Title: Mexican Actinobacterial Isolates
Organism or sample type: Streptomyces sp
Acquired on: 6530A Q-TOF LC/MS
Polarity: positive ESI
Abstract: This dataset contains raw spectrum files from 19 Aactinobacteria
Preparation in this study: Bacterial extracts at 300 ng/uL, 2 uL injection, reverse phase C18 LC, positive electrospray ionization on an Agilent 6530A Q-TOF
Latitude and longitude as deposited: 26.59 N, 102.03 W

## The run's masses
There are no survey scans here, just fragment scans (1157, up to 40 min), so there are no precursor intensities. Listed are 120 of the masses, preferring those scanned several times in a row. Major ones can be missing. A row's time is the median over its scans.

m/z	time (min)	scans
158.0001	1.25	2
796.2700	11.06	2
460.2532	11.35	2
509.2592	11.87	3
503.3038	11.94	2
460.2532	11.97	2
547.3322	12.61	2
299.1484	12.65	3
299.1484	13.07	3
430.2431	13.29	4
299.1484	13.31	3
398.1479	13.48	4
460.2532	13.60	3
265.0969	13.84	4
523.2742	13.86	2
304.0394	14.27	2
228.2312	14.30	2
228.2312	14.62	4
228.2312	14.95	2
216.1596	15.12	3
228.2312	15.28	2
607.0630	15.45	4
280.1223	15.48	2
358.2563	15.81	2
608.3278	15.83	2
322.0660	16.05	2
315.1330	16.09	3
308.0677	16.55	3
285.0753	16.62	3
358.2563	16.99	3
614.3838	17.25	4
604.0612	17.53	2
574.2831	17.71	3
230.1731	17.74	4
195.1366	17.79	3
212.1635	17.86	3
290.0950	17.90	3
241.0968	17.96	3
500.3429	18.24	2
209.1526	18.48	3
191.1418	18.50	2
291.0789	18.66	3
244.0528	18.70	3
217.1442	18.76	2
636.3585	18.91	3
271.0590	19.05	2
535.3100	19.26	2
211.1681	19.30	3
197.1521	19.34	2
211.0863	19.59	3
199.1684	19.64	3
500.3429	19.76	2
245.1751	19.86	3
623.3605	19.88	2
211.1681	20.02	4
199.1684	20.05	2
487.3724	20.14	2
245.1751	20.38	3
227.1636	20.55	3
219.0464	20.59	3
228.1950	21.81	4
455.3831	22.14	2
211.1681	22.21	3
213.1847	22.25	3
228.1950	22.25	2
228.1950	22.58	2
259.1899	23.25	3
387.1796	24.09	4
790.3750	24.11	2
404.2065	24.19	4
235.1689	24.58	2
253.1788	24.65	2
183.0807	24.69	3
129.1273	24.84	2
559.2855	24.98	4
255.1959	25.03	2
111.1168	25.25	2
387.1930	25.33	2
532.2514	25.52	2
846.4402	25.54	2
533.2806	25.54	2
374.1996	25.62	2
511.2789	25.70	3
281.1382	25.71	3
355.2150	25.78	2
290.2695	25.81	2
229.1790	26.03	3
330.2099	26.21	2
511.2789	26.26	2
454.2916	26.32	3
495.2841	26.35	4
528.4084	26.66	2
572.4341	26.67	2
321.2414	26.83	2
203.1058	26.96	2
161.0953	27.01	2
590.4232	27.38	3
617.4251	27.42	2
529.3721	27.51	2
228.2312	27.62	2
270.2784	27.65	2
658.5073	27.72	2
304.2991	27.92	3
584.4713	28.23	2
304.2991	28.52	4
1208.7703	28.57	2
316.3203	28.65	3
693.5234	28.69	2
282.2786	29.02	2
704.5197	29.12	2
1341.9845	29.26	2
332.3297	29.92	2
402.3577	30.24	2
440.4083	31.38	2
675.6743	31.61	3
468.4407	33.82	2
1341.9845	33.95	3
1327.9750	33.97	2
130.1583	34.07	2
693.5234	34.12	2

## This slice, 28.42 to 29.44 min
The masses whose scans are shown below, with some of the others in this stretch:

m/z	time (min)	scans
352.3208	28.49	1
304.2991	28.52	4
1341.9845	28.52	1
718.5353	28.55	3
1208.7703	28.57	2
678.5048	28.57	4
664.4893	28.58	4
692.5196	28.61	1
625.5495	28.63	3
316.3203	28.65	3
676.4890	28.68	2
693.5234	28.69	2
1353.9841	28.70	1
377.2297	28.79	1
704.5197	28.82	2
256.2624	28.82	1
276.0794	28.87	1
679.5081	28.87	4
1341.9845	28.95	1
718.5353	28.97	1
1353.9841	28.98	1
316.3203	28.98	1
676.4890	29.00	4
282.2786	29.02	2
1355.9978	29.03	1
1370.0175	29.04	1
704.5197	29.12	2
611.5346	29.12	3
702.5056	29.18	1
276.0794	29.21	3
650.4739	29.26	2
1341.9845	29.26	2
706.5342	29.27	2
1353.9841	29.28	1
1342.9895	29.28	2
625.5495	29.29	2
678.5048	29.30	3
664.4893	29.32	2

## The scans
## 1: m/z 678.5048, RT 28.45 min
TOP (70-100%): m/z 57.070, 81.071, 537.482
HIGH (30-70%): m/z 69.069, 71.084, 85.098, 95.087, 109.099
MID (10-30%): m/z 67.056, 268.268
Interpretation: Level 3: PE 31:0 | C36H72NO8P | [M+H]+. Sum composition; the individual chains are not resolved.
Annotated peaks:
  57.070 = C4H9+
  69.069 = C5H9+
  71.084 = C5H11+
  81.071 = C6H9+
  95.087 = C7H11+

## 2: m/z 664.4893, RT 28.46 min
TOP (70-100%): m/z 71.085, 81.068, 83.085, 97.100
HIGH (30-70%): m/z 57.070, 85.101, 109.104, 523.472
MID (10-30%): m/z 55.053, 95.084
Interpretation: PE 30:0, C35H70NO8P, [M+H]+; phosphatidylethanolamine by its class-specific fragments.
Annotated peaks:
  55.053 = C4H7+
  57.070 = C4H9+
  71.085 = C5H11+
  83.085 = C6H11+
  85.101 = C6H13+
  95.084 = C7H11+
  97.100 = C7H13+
  523.472 = C33H63O4+ (loss of C2H8NO4P)

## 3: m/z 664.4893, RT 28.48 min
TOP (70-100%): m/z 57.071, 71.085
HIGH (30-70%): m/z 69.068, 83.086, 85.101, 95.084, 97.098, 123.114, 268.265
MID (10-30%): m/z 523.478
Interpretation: [M+H]+ of PE 30:0, C35H70NO8P. Estimated probability 0.94.
Annotated peaks:
  57.071 = C4H9+
  69.068 = C5H9+
  71.085 = C5H11+
  83.086 = C6H11+
  85.101 = C6H13+
  95.084 = C7H11+
  268.265 = C17H34NO+

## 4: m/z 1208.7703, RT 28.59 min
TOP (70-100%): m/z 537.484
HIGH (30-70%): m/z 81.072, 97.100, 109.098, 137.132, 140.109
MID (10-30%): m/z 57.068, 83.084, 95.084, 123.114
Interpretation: Fragments with one fitting formula: 97.100 C7H13+, 83.084 C6H11+, 57.068 C4H9+.

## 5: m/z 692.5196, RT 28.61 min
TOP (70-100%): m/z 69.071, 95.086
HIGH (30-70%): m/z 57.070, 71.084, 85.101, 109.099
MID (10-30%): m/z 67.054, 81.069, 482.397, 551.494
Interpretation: Ion C37H75NO8P+, likely [M+H]+ of C37H74NO8P; structure open. Estimated probability 0.95. Likely class: Glycerophospholipids.
Annotated peaks:
  57.070 = C4H9+
  67.054 = C5H7+
  69.071 = C5H9+
  71.084 = C5H11+
  81.069 = C6H9+
  85.101 = C6H13+
  95.086 = C7H11+
  109.099 = C8H13+
  482.397 = C25H57NO5P+

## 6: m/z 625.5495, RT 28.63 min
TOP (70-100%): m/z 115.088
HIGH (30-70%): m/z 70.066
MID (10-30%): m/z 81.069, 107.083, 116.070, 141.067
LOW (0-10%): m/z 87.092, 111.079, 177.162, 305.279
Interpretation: Ion C37H73N2O5+, likely [M+H]+ of C37H72N2O5; structure open. Estimated probability 0.94. Likely class: Carboxylic acids and derivatives.
Chance of each structure for C37H72N2O5 [M+H]+:
  Ornithine-containing lipid, CC(C)CCCCCCCCCCCC(=O)OC(CCCCCCCCCCCC(C)C)CC(=O)NC(CCCN)C(=O)O: 0.13
  5-amino-2-(9-decanoyloxydocosanoylamino)pentanoic acid, CCCCCCCCCCCCCC(CCCCCCCC(=O)NC(CCCN)C(=O)O)OC(=O)CCCCCCCCC: 0.03
  CCCCCCCCCCCCCCCC(=O)OC(CCCCCCCC)CCCCCCC(=O)NC(CCCN)C(=O)O: 0.03
  not listed: 0.81
Annotated peaks:
  70.066 = C4H8N+
  81.069 = C6H9+
  87.092 = C4H11N2+
  107.083 = C3H11N2O2+
  111.079 = C7H11O+
  115.088 = C5H11N2O+
  116.070 = C5H10NO2+
  141.067 = C6H9N2O2+
  177.162 = C13H21+
  305.279 = C16H37N2O3+

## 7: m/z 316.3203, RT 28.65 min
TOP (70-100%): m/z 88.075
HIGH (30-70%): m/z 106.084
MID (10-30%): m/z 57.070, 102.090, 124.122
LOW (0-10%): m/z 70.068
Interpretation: Formula candidates: C19H42NO2+ 0.60. Assuming C19H42NO2+: fragments: 106.084 C4H12NO2+, 102.090 C5H12NO+, 88.075 C4H10NO+, 57.070 C4H9+.

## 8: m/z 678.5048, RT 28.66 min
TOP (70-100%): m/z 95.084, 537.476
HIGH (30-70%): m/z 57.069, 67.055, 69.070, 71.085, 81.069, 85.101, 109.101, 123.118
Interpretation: Composition C36H73NO8P+; not identified further. Estimated probability 0.94. Likely class: Glycerophospholipids.
Annotated peaks:
  57.069 = C4H9+
  67.055 = C5H7+
  69.070 = C5H9+
  71.085 = C5H11+
  81.069 = C6H9+
  85.101 = C6H13+
  95.084 = C7H11+
  109.101 = C8H13+
  123.118 = C9H15+

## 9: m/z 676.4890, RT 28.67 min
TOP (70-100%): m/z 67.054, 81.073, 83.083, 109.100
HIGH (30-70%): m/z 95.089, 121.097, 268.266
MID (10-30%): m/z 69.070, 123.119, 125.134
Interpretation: Ion formula probably C36H71NO8P+. Some main peaks are unassigned, so the spectrum may be mixed.

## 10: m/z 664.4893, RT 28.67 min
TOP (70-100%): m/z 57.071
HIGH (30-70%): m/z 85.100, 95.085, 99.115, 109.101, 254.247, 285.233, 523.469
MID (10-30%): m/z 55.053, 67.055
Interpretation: Level 3: PE 30:0 | C35H70NO8P | [M+H]+.
Annotated peaks:
  55.053 = C4H7+
  57.071 = C4H9+
  67.055 = C5H7+
  85.100 = C6H13+
  95.085 = C7H11+
  99.115 = C7H15+
  109.101 = C8H13+
  254.247 = C16H32NO+
  523.469 = C33H63O4+ (loss of C2H8NO4P)

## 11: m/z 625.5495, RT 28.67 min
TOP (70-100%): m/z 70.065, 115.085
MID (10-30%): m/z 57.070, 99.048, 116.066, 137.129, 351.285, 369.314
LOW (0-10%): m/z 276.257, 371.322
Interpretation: Ion C37H73N2O5+, likely [M+H]+ of C37H72N2O5; structure open. Estimated probability 0.93. Likely class: Carboxylic acids and derivatives. This scan alone may not settle the call.
Chance of each structure for C37H72N2O5 [M+H]+:
  Ornithine-containing lipid, CC(C)CCCCCCCCCCCC(=O)OC(CCCCCCCCCCCC(C)C)CC(=O)NC(CCCN)C(=O)O: 0.12
  5-amino-2-(9-decanoyloxydocosanoylamino)pentanoic acid, CCCCCCCCCCCCCC(CCCCCCCC(=O)NC(CCCN)C(=O)O)OC(=O)CCCCCCCCC: 0.03
  CCCCCCCCCCCCCCCC(=O)OC(CCCCCCCC)CCCCCCC(=O)NC(CCCN)C(=O)O: 0.03
  not listed: 0.82
Annotated peaks:
  57.070 = C4H9+
  70.065 = C4H8N+
  115.085 = C5H11N2O+
  369.314 = C21H41N2O3+
  371.322 = C21H43N2O3+

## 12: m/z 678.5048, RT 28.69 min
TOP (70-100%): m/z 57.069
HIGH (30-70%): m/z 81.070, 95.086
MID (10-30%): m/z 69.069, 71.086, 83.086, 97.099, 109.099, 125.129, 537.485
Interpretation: Composition C36H73NO8P+; not identified further. Estimated probability 1.00. Likely class: Glycerophospholipids.
Annotated peaks:
  57.069 = C4H9+
  69.069 = C5H9+
  71.086 = C5H11+
  81.070 = C6H9+
  83.086 = C6H11+
  95.086 = C7H11+
  537.485 = C34H65O4+ (loss of C2H8NO4P)

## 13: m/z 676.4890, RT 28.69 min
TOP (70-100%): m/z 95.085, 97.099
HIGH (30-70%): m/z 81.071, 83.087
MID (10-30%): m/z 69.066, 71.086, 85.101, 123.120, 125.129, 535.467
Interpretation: Ion formula probably C36H71NO8P+. Estimated probability 0.74. Likely class: Glycerophospholipids.
Annotated peaks:
  71.086 = C5H11+
  81.071 = C6H9+
  83.087 = C6H11+
  85.101 = C6H13+
  95.085 = C7H11+
  535.467 = C34H63O4+ (loss of C2H8NO4P)

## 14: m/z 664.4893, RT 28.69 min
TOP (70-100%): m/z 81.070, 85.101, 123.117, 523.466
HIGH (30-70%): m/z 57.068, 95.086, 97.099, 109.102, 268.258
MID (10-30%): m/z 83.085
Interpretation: PE 30:0, C35H70NO8P, [M+H]+; phosphatidylethanolamine by its class-specific fragments.
Annotated peaks:
  57.068 = C4H9+
  81.070 = C6H9+
  83.085 = C6H11+
  85.101 = C6H13+
  95.086 = C7H11+
  109.102 = C8H13+
  123.117 = C9H15+

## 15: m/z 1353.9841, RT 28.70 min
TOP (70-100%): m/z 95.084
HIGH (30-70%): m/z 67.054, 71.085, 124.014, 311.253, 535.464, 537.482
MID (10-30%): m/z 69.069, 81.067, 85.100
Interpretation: Fragments with one fitting formula: 85.100 C6H13+, 71.085 C5H11+, 69.069 C5H9+.

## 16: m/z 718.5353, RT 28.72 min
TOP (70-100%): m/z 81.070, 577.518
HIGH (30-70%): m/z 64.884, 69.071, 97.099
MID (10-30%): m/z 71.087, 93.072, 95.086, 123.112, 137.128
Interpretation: Composition C39H77NO8P+; not identified further. Estimated probability 0.96. Likely class: Glycerophospholipids.
Annotated peaks:
  69.071 = C5H9+
  71.087 = C5H11+
  81.070 = C6H9+
  95.086 = C7H11+
  577.518 = C37H69O4+ (loss of C2H8NO4P)

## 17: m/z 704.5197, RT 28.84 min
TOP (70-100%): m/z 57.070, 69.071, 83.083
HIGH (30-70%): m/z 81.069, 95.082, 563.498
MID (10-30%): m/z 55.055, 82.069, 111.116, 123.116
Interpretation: PE 33:1, C38H74NO8P, [M+H]+; phosphatidylethanolamine by its class-specific fragments.
Annotated peaks:
  55.055 = C4H7+
  57.070 = C4H9+
  69.071 = C5H9+
  81.069 = C6H9+
  111.116 = C8H15+
  123.116 = C9H15+

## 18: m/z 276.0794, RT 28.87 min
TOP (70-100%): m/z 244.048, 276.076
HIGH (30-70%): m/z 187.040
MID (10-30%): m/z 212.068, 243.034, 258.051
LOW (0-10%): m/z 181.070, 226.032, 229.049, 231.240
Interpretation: Ion formula probably C13H14N3O2S+. This scan alone may not settle the call.

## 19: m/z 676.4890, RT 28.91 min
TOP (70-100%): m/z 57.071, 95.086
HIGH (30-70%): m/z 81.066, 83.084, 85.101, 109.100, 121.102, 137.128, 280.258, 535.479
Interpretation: Ion formula probably C36H71NO8P+. Estimated probability 0.74. Likely class: Glycerophospholipids.
Annotated peaks:
  57.071 = C4H9+
  83.084 = C6H11+
  85.101 = C6H13+
  95.086 = C7H11+
  109.100 = C8H13+
  121.102 = C9H13+
  535.479 = C31H68O4P+ (loss of C5H3NO4)

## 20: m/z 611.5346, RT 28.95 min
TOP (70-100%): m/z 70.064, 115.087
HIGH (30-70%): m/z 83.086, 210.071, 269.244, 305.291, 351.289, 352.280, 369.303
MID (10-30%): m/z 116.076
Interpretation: Ion C36H71N2O5+, likely [M+H]+ of C36H70N2O5; structure open. Estimated probability 0.91. Likely class: Carboxylic acids and derivatives. This scan alone may not settle the call.
Chance of each structure for C36H70N2O5 [M+H]+:
  CCCCCCCCCCCCCC(CC(=O)NC(CCCN)C(=O)O)OC(=O)CCCCCCCCCCCC(C)C (in silico): 0.07
  CC(C)CCCCCCCCCCCC(=O)OC(CCCCCCCCCCC(C)C)CC(=O)NC(CCCN)C(=O)O (in silico): 0.03
  not listed: 0.90
Annotated peaks:
  70.064 = C4H8N+
  83.086 = C6H11+
  115.087 = C5H11N2O+
  269.244 = C17H33O2+
  351.289 = C22H39O3+
  352.280 = C21H38NO3+
  369.303 = C22H41O4+

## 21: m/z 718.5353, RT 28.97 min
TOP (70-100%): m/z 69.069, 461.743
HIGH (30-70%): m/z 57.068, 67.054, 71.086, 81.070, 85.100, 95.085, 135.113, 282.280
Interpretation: Likely the lipid PE 34:1 (C39H76NO8P, [M+H]+). Estimated probability 0.74.
Annotated peaks:
  57.068 = C4H9+
  67.054 = C5H7+
  69.069 = C5H9+
  71.086 = C5H11+
  81.070 = C6H9+
  85.100 = C6H13+
  95.085 = C7H11+
  282.280 = C18H36NO+

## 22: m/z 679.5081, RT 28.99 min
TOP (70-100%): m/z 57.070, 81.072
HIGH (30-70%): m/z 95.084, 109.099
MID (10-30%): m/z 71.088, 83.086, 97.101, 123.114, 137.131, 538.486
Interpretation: Ion formula probably C36H73NO8P+. What was isolated is the M+1 isotope of that ion. Estimated probability 0.71.

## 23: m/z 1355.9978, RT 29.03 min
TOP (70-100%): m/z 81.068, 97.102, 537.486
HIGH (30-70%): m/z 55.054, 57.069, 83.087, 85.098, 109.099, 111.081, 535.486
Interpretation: Likely the lipid PE 31:0 (C36H72NO8P, [2M+H]+). This ion alone may not settle the call. Estimated probability 0.87.
Annotated peaks:
  55.054 = C4H7+
  57.069 = C4H9+
  81.068 = C6H9+
  83.087 = C6H11+
  97.102 = C7H13+
  111.081 = C7H11O+

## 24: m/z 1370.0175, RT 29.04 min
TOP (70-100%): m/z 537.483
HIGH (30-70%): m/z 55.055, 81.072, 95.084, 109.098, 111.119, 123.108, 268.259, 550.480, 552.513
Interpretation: Fragments with one fitting formula: 81.072 C6H9+, 55.055 C4H7+.

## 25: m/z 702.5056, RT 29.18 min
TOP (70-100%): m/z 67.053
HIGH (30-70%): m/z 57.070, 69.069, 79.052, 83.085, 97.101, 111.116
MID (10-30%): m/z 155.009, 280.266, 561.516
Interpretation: Fragments with one fitting formula: 111.116 C8H15+, 97.101 C7H13+, 83.085 C6H11+, 69.069 C5H9+, 57.070 C4H9+. Formula candidates: C36H74NNaO8P+ 0.13.

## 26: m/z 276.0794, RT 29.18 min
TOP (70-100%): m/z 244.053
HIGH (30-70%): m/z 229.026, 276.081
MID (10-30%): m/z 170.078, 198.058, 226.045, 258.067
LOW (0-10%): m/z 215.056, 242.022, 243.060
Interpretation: [M+H]+ of C13H13N3O2S; best candidate, uncertain: Collismycin A, COc1cc(-c2ccccn2)nc(C=NO)c1SC. This scan alone may not settle the call. Estimated probability 0.62.
Chance of each structure for C13H13N3O2S [M+H]+:
  Collismycin A, COc1cc(-c2ccccn2)nc(C=NO)c1SC: 0.62
  not listed: 0.38
Annotated peaks:
  198.058 = C9H12NO2S+ (loss of C4H2N2)
  226.045 = C12H8N3S+
  244.053 = C12H10N3OS+ (loss of CH4O)
  258.067 = C13H12N3OS+ (loss of H2O)
  276.081 = C13H14N3O2S+ (precursor)

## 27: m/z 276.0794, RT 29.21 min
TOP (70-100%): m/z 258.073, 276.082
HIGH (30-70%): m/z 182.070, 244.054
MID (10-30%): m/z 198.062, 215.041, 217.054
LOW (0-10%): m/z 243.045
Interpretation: [M+H]+ of C13H13N3O2S, probably Collismycin A, COc1cc(-c2ccccn2)nc(C=NO)c1SC. Estimated probability 0.84.
Chance of each structure for C13H13N3O2S [M+H]+:
  Collismycin A, COc1cc(-c2ccccn2)nc(C=NO)c1SC: 0.84
  not listed: 0.16
Annotated peaks:
  182.070 = C11H8N3+ (loss of C2H6O2S)
  244.054 = C12H10N3OS+ (loss of CH4O)
  276.082 = C13H14N3O2S+ (precursor)

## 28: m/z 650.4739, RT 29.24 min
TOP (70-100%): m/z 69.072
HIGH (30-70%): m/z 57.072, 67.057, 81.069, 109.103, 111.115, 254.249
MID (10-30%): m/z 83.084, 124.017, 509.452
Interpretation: Ion C34H69NO8P+, likely [M+H]+ of C34H68NO8P; structure open. Estimated probability 1.00.
Annotated peaks:
  69.072 = C5H9+
  81.069 = C6H9+
  83.084 = C6H11+
  109.103 = C8H13+
  111.115 = C8H15+
  254.249 = C16H32NO+
  509.452 = C32H61O4+ (loss of C2H8NO4P)

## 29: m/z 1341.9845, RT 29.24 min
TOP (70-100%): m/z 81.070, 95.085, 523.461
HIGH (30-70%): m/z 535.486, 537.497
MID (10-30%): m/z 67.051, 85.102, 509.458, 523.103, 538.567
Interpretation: Fragments with one fitting formula: 85.102 C6H13+.

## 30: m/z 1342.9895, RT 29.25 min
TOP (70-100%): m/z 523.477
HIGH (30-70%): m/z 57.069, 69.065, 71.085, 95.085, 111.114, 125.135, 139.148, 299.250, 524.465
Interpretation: Fragments with one fitting formula: 139.148 C10H19+, 71.085 C5H11+, 57.069 C4H9+.

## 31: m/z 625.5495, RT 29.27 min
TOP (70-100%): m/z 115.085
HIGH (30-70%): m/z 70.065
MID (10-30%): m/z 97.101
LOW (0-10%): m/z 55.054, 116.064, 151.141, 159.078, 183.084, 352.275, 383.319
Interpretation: Ion C37H73N2O5+, likely [M+H]+ of C37H72N2O5; structure open. Estimated probability 0.94. Likely class: Carboxylic acids and derivatives.
Chance of each structure for C37H72N2O5 [M+H]+:
  CCCCCCCCCCCCCCCC(=O)OC(CCCCCCCCCCCCC)CC(=O)NC(CCCN)C(=O)O: 0.16
  CCCCCCCCCCCCCCCC(=O)OC(CCCCCCCC)CCCCCCC(=O)NC(CCCN)C(=O)O: 0.12
  not listed: 0.72
Annotated peaks:
  55.054 = C4H7+
  70.065 = C4H8N+
  97.101 = C7H13+
  115.085 = C5H11N2O+
  383.319 = C23H43O4+

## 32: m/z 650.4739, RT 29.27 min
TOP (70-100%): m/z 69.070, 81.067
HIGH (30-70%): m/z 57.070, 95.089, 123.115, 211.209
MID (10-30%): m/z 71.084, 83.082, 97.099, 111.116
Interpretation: Ion formula probably C34H69NO8P+. Estimated probability 0.77.
Annotated peaks:
  57.070 = C4H9+
  69.070 = C5H9+
  71.084 = C5H11+
  97.099 = C7H13+
  111.116 = C8H15+
  123.115 = C9H15+

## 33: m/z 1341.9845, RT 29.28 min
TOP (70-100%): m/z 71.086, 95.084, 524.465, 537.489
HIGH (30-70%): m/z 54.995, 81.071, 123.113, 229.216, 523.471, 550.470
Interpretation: Fragments with one fitting formula: 81.071 C6H9+, 71.086 C5H11+.

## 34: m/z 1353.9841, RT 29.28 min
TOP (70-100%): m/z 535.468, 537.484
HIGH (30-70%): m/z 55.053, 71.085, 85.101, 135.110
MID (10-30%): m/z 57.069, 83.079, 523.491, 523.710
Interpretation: Fragments with one fitting formula: 85.101 C6H13+, 71.085 C5H11+, 57.069 C4H9+, 55.053 C4H7+.

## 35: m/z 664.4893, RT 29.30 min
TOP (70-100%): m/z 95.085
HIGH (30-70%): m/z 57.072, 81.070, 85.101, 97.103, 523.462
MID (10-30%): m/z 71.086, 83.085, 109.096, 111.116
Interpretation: [M+H]+ of PE 30:0, C35H70NO8P. Estimated probability 0.94.
Annotated peaks:
  71.086 = C5H11+
  81.070 = C6H9+
  83.085 = C6H11+
  85.101 = C6H13+
  95.085 = C7H11+
  111.116 = C8H15+

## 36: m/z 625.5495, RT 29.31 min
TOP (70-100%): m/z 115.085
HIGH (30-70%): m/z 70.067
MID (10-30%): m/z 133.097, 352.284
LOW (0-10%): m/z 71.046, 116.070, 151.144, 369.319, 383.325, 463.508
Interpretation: Ion C37H73N2O5+, likely [M+H]+ of C37H72N2O5; structure open. Estimated probability 0.97. Likely class: Carboxylic acids and derivatives.
Chance of each structure for C37H72N2O5 [M+H]+:
  CCCCCCCCCCCCCCCC(=O)OC(CCCCCCCCCCCCC)CC(=O)NC(CCCN)C(=O)O: 0.16
  CCCCCCCCCCCCCCCC(=O)OC(CCCCCCCC)CCCCCCC(=O)NC(CCCN)C(=O)O: 0.12
  not listed: 0.72
Annotated peaks:
  70.067 = C4H8N+
  115.085 = C5H11N2O+
  116.070 = C5H10NO2+
  133.097 = C5H13N2O2+
  352.284 = C21H38NO3+
  383.325 = C22H43N2O3+

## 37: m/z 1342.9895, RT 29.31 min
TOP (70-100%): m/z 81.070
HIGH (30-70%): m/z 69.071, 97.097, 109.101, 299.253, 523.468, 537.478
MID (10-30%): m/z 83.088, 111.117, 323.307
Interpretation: Fragments with one fitting formula: 111.117 C8H15+, 69.071 C5H9+.

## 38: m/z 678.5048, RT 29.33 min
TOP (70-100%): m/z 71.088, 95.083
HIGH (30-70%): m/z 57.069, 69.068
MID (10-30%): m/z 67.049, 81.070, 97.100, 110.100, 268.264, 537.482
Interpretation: Composition C36H73NO8P+; not identified further. Some main peaks are unassigned, so the spectrum may be mixed.

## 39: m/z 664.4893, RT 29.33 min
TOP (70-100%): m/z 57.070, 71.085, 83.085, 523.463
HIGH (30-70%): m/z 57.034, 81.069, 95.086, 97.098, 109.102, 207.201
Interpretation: Likely the lipid PE 30:0 (C35H70NO8P, [M+H]+). Estimated probability 0.88.
Annotated peaks:
  57.034 = C3H5O+
  57.070 = C4H9+
  71.085 = C5H11+
  81.069 = C6H9+
  83.085 = C6H11+
  95.086 = C7H11+
  109.102 = C8H13+

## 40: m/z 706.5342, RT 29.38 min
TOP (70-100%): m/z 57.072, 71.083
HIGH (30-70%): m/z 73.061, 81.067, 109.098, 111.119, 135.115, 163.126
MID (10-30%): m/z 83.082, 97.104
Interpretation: Ion formula probably C38H77NO8P+. Some main peaks are unassigned, so the spectrum may be mixed.

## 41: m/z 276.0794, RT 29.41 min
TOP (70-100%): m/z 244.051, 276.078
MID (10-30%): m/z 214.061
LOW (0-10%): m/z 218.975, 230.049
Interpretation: [M+H]+ of C13H13N3O2S; best candidate, uncertain: Collismycin A, COc1cc(-c2ccccn2)nc(C=NO)c1SC. Estimated probability 0.64. Likely class: Pyridines and derivatives. This scan alone may not settle the call.
Chance of each structure for C13H13N3O2S [M+H]+:
  Collismycin A, COc1cc(-c2ccccn2)nc(C=NO)c1SC: 0.64
  not listed: 0.36
Annotated peaks:
  214.061 = C11H8N3O2+ (loss of C2H6S)
  244.051 = C12H10N3OS+ (loss of CH4O)
  276.078 = C13H14N3O2S+ (precursor)

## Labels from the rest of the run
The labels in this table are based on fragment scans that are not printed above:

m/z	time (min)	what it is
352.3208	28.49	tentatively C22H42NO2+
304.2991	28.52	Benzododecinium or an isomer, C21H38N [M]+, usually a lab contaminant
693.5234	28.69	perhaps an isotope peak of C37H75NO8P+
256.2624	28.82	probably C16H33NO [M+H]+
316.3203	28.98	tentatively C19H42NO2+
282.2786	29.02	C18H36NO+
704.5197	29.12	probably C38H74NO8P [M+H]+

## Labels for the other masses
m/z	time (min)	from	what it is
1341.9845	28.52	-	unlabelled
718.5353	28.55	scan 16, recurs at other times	C39H77NO8P+ (perhaps background, or a peak's tail)
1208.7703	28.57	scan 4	unlabelled
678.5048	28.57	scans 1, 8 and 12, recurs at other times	PE 31:0, C36H72NO8P [M+H]+ (perhaps background, or a peak's tail)
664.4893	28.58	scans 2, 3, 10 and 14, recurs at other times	PE 30:0, C35H70NO8P [M+H]+ (perhaps background, or a peak's tail)
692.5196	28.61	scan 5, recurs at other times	probably C37H74NO8P [M+H]+ (perhaps background, or a peak's tail)
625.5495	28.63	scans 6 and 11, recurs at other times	probably C37H72N2O5 [M+H]+ (perhaps background, or a peak's tail)
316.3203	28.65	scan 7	unlabelled
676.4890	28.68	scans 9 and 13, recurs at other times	tentatively C36H71NO8P+ (the spectrum may be mixed) (perhaps background, or a peak's tail)
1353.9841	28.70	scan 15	unlabelled
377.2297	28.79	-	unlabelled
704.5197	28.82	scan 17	PE 33:1, C38H74NO8P [M+H]+
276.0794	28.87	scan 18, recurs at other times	tentatively C13H14N3O2S+ (perhaps background, or a peak's tail)
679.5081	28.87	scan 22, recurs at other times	perhaps an isotope peak of C36H73NO8P+ (perhaps background, or a peak's tail)
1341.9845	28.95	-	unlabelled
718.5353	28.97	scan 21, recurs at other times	likely PE 34:1, C39H76NO8P [M+H]+ (perhaps background, or a peak's tail)
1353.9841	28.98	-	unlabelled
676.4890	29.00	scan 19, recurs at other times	tentatively C36H71NO8P+ (perhaps background, or a peak's tail)
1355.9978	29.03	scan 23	likely PE 31:0, C36H72NO8P [2M+H]+
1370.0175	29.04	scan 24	unlabelled
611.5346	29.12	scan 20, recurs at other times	probably C36H70N2O5 [M+H]+ (perhaps background, or a peak's tail)
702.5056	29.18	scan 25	unlabelled
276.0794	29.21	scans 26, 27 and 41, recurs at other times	likely Collismycin A, C13H13N3O2S [M+H]+ (perhaps background, or a peak's tail)
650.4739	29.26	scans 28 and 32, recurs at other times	probably C34H68NO8P [M+H]+ (perhaps background, or a peak's tail)
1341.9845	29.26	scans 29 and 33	unlabelled
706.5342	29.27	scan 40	tentatively C38H77NO8P+ (the spectrum may be mixed)
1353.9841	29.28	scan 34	unlabelled
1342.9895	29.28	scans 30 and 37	unlabelled
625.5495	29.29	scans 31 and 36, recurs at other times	probably C37H72N2O5 [M+H]+ (perhaps background, or a peak's tail)
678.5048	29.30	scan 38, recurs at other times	probably C36H73NO8P+ (the spectrum may be mixed) (perhaps background, or a peak's tail)
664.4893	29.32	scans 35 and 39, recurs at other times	PE 30:0, C35H70NO8P [M+H]+ (perhaps background, or a peak's tail)